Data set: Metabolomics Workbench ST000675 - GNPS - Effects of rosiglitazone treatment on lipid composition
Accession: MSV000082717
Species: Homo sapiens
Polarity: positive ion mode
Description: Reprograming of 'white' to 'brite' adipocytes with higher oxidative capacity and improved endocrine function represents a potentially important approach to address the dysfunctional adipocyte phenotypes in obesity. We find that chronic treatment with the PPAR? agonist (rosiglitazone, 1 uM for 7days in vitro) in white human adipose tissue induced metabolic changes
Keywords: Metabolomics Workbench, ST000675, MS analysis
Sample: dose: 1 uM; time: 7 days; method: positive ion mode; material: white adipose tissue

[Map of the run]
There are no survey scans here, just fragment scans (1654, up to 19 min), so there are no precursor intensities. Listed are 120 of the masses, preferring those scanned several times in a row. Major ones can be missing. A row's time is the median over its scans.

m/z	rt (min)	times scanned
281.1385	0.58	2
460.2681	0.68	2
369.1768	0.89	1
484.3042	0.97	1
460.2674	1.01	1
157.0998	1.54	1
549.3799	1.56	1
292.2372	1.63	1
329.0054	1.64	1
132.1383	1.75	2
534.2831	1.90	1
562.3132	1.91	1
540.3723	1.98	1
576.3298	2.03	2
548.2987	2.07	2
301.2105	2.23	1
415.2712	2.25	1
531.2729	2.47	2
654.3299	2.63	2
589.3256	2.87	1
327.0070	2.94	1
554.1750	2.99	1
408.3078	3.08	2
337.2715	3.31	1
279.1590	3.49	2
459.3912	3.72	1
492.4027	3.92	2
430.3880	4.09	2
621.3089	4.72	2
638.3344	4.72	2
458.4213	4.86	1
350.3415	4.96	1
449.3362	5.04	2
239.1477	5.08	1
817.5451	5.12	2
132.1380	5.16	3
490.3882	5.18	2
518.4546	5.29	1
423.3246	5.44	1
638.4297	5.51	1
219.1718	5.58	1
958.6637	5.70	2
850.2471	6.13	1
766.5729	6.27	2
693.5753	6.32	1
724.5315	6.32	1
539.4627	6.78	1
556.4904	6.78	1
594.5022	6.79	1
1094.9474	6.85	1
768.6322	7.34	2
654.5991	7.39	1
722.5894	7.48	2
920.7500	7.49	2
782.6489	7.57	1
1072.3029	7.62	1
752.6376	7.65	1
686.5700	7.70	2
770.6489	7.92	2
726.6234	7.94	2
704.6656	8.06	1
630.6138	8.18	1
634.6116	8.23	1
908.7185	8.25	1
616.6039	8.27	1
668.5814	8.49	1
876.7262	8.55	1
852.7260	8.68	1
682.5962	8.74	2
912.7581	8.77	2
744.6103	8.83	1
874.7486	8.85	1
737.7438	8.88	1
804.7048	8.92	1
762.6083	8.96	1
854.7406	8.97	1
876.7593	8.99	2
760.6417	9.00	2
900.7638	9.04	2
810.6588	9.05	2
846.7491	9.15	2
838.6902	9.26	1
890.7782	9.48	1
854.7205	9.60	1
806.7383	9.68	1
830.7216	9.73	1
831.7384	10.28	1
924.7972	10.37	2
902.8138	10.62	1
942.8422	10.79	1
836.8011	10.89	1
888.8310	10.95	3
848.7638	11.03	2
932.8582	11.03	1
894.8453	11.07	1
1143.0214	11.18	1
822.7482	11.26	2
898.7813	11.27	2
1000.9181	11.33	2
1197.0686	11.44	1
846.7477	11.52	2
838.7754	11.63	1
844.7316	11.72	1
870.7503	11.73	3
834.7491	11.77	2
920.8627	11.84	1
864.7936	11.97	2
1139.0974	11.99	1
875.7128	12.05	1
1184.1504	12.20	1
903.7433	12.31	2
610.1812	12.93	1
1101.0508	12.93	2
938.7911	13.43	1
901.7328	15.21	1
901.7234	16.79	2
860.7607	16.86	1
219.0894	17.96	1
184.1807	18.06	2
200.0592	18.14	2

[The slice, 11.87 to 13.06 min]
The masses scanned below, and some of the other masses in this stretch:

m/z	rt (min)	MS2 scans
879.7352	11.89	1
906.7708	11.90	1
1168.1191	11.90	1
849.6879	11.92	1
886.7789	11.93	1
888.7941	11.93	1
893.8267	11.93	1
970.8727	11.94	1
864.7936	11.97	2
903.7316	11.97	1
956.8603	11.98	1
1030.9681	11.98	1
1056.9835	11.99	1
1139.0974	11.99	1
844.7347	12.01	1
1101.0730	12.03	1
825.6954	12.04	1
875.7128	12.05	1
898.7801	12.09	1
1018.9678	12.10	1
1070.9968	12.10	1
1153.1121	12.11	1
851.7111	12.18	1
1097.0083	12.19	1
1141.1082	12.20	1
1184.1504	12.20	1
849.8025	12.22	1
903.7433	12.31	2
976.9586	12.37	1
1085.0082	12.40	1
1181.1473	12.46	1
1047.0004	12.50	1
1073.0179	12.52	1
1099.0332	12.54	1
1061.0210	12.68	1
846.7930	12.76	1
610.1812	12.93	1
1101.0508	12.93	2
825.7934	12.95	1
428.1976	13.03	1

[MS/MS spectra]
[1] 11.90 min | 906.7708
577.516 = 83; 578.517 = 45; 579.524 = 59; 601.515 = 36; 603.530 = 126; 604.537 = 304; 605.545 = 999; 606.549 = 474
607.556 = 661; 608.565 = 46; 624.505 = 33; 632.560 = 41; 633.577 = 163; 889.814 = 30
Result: Ion formula probably C53H105NNaO8+. Another ion of the same compound would help confirm this.
Annotated peaks:
603.530 C37H72NaO4+
605.545 C37H74NaO4+
632.560 C38H75NNaO4+
633.577 C39H78NaO4+

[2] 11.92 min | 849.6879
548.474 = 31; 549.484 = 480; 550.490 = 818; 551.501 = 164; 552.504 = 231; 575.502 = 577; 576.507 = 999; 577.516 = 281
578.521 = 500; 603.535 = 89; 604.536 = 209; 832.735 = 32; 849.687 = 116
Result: Ion formula probably C53H94NaO6+.
Annotated peaks:
549.484 C33H66NaO4+
849.687 C53H94NaO6+ precursor

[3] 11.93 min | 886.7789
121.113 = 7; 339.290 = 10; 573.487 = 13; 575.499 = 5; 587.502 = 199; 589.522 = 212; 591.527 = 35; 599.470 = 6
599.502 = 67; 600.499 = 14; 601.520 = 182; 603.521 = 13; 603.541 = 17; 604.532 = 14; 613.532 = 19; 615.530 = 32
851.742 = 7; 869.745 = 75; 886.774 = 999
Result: Precursor ion composition C56H104NO6+; no structure assigned.
Annotated peaks:
339.290 C21H39O3+
573.487 C37H65O4+
587.502 C38H67O4+
589.522 C38H69O4+
599.502 C39H67O4+
600.499 C38H66NO4+
601.520 C39H69O4+
603.541 C39H71O4+
604.532 C38H70NO4+

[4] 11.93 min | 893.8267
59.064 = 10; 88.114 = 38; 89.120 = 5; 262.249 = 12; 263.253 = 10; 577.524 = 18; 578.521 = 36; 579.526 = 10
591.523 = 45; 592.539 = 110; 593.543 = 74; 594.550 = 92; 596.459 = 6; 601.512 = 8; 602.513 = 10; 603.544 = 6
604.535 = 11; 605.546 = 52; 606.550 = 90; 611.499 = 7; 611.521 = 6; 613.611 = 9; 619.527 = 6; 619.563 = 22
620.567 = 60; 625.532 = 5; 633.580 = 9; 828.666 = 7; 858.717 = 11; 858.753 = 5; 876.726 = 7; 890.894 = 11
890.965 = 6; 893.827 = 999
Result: Formula: undetermined. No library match. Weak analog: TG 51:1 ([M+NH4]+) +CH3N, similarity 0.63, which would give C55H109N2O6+.

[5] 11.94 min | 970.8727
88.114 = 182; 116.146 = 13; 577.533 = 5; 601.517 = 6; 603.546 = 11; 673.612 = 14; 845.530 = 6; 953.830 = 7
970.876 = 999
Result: Ion formula probably C62H116NO6+.
Annotated peaks:
673.612 C44H81O4+
970.876 C62H116NO6+ precursor

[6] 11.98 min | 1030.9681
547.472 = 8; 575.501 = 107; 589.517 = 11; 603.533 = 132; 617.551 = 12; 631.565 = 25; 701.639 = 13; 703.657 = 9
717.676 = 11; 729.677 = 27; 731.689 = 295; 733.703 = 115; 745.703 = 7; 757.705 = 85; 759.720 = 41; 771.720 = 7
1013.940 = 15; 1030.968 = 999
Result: Ion formula probably C66H128NO6+.
Annotated peaks:
575.501 C37H67O4+
603.533 C39H71O4+
617.551 C40H73O4+
631.565 C41H75O4+
729.677 C48H89O4+
731.689 C48H91O4+
733.703 C48H93O4+
757.705 C50H93O4+
759.720 C50H95O4+
1030.968 C66H128NO6+ precursor

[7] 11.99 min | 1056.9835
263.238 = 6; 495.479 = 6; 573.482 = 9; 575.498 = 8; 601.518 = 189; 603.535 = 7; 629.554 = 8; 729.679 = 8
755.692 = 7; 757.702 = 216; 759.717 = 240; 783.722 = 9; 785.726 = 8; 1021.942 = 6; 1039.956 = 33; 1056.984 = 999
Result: Ion formula C68H130NO6+; adduct and structure open. Likely class: Glycerolipids.
Annotated peaks:
601.518 C39H69O4+
1056.984 C68H130NO6+ precursor

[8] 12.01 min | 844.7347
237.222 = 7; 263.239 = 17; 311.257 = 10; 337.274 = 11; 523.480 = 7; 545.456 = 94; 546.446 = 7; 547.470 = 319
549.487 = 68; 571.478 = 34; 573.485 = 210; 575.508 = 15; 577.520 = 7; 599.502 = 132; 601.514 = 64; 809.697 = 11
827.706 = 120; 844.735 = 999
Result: Ion formula C53H98NO6+; adduct and structure open. Likely class: Glycerolipids.
Annotated peaks:
263.239 C18H31O+
545.456 C35H61O4+
547.470 C35H63O4+
549.487 C35H65O4+
571.478 C37H63O4+
573.485 C37H65O4+
575.508 C37H67O4+
599.502 C39H67O4+
844.735 C53H98NO6+ precursor

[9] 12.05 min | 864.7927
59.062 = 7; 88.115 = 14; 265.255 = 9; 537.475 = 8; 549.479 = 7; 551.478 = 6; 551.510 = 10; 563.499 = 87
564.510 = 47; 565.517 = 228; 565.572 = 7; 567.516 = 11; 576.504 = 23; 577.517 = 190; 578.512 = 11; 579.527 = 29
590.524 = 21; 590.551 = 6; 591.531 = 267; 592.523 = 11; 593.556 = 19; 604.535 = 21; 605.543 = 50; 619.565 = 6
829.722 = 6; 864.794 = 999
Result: [M+NH4]+ of TG 51:1, C54H102O6 (rule-based lipid annotation).
Annotated peaks:
565.517 C36H69O4+
577.517 C37H69O4+
578.512 C36H68NO4+
593.556 C38H73O4+
864.794 C54H106NO6+ precursor

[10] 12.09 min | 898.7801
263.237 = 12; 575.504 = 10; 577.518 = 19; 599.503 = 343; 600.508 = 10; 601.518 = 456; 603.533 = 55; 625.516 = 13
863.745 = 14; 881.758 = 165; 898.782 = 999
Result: Level 3: TG 54:5 | C57H100O6 | [M+NH4]+. Only the total of carbons and double bonds is known.
Annotated peaks:
577.518 C37H69O4+
599.503 C39H67O4+
601.518 C39H69O4+
603.533 C39H71O4+
881.758 C57H101O6+ loss of NH3
898.782 C57H104NO6+ precursor

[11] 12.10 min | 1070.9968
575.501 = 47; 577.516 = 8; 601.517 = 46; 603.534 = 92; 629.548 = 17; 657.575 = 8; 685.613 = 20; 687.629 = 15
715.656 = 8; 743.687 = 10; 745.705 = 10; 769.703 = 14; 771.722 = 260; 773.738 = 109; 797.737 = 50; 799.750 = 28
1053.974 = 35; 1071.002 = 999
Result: Ion formula probably C69H132NO6+.
Annotated peaks:
601.517 C39H69O4+
603.534 C39H71O4+
629.548 C41H73O4+
685.613 C45H81O4+
687.629 C45H83O4+
769.703 C51H93O4+
771.722 C51H95O4+
773.738 C51H97O4+
797.737 C53H97O4+
799.750 C53H99O4+
1053.974 C69H129O6+ loss of NH3
1071.002 C69H132NO6+ precursor

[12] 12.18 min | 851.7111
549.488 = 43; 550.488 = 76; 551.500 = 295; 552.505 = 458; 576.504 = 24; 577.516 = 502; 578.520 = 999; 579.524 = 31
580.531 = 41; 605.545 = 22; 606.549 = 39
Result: Ion formula probably C53H96NaO6+. Another ion of the same compound would help confirm this.

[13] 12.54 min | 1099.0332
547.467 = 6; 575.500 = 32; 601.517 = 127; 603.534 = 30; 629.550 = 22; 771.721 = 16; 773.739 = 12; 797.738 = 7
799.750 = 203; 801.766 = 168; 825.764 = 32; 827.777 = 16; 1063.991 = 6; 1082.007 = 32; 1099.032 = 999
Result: Ion formula probably C71H136NO6+.
Annotated peaks:
629.550 C41H73O4+
771.721 C51H95O4+
773.739 C51H97O4+
799.750 C53H99O4+
801.766 C53H101O4+
1082.007 C71H133O6+ loss of NH3
1099.032 C71H136NO6+ precursor

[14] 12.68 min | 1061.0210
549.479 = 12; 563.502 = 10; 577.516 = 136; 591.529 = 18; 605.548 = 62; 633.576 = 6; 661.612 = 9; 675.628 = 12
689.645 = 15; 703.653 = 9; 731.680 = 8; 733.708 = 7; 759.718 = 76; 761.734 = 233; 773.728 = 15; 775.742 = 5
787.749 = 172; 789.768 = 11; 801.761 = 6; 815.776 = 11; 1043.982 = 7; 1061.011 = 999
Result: Formula: undetermined. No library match. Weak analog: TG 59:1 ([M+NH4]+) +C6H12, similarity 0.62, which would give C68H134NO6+.

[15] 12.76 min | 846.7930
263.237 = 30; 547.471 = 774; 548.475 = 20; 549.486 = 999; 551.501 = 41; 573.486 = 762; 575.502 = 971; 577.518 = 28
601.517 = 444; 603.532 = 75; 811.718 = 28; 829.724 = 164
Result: Ion formula probably C54H104NO5+.
Annotated peaks:
547.471 C35H63O4+
549.486 C35H65O4+
551.501 C35H67O4+
575.502 C37H67O4+
603.532 C39H71O4+

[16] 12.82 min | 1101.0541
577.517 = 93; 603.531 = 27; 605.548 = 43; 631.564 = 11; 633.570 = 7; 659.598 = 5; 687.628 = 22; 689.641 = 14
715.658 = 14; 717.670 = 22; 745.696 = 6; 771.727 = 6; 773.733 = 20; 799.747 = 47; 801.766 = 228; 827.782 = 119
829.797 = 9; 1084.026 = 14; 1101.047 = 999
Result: Ion formula C71H138NO6+; adduct and structure open. Likely class: Glycerolipids.
Annotated peaks:
631.564 C41H75O4+
687.628 C45H83O4+
689.641 C45H85O4+
715.658 C47H87O4+
801.766 C53H101O4+
827.782 C55H103O4+
1084.026 C71H135O6+ loss of NH3
1101.047 C71H138NO6+ precursor

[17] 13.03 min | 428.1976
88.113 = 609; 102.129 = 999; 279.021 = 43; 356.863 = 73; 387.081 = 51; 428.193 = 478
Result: Fragments with one fitting formula: 102.129 C6H16N+, 88.113 C5H14N+. Ranked ion formulas (unconfirmed): C24H31NO4P+ 0.16. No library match.

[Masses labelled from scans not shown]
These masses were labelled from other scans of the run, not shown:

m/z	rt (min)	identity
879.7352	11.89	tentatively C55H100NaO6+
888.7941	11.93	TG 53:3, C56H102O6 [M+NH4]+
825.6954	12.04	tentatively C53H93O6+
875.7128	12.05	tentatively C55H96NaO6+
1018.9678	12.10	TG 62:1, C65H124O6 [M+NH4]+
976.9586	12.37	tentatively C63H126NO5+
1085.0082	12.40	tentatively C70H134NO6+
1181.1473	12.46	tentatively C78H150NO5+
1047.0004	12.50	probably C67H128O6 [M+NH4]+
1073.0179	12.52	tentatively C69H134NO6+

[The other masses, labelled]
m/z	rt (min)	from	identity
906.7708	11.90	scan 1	tentatively C53H105NNaO8+
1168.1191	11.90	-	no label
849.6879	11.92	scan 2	tentatively C53H94NaO6+
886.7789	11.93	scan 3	C56H104NO6+
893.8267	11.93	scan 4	no label
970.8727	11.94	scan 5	tentatively C62H116NO6+
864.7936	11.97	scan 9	TG 51:1, C54H102O6 [M+NH4]+
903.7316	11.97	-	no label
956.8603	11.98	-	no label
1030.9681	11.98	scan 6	tentatively C66H128NO6+
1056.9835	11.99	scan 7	C68H130NO6+
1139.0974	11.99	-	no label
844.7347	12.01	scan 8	C53H98NO6+
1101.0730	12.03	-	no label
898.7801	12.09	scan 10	TG 54:5, C57H100O6 [M+NH4]+
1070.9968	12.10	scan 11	tentatively C69H132NO6+
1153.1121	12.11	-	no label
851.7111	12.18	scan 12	tentatively C53H96NaO6+
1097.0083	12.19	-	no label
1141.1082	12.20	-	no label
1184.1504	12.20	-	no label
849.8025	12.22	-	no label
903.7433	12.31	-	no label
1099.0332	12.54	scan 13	tentatively C71H136NO6+
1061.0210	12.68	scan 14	no label
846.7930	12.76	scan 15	tentatively C54H104NO5+
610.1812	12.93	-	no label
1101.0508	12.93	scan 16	C71H138NO6+
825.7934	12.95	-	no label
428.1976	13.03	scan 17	no label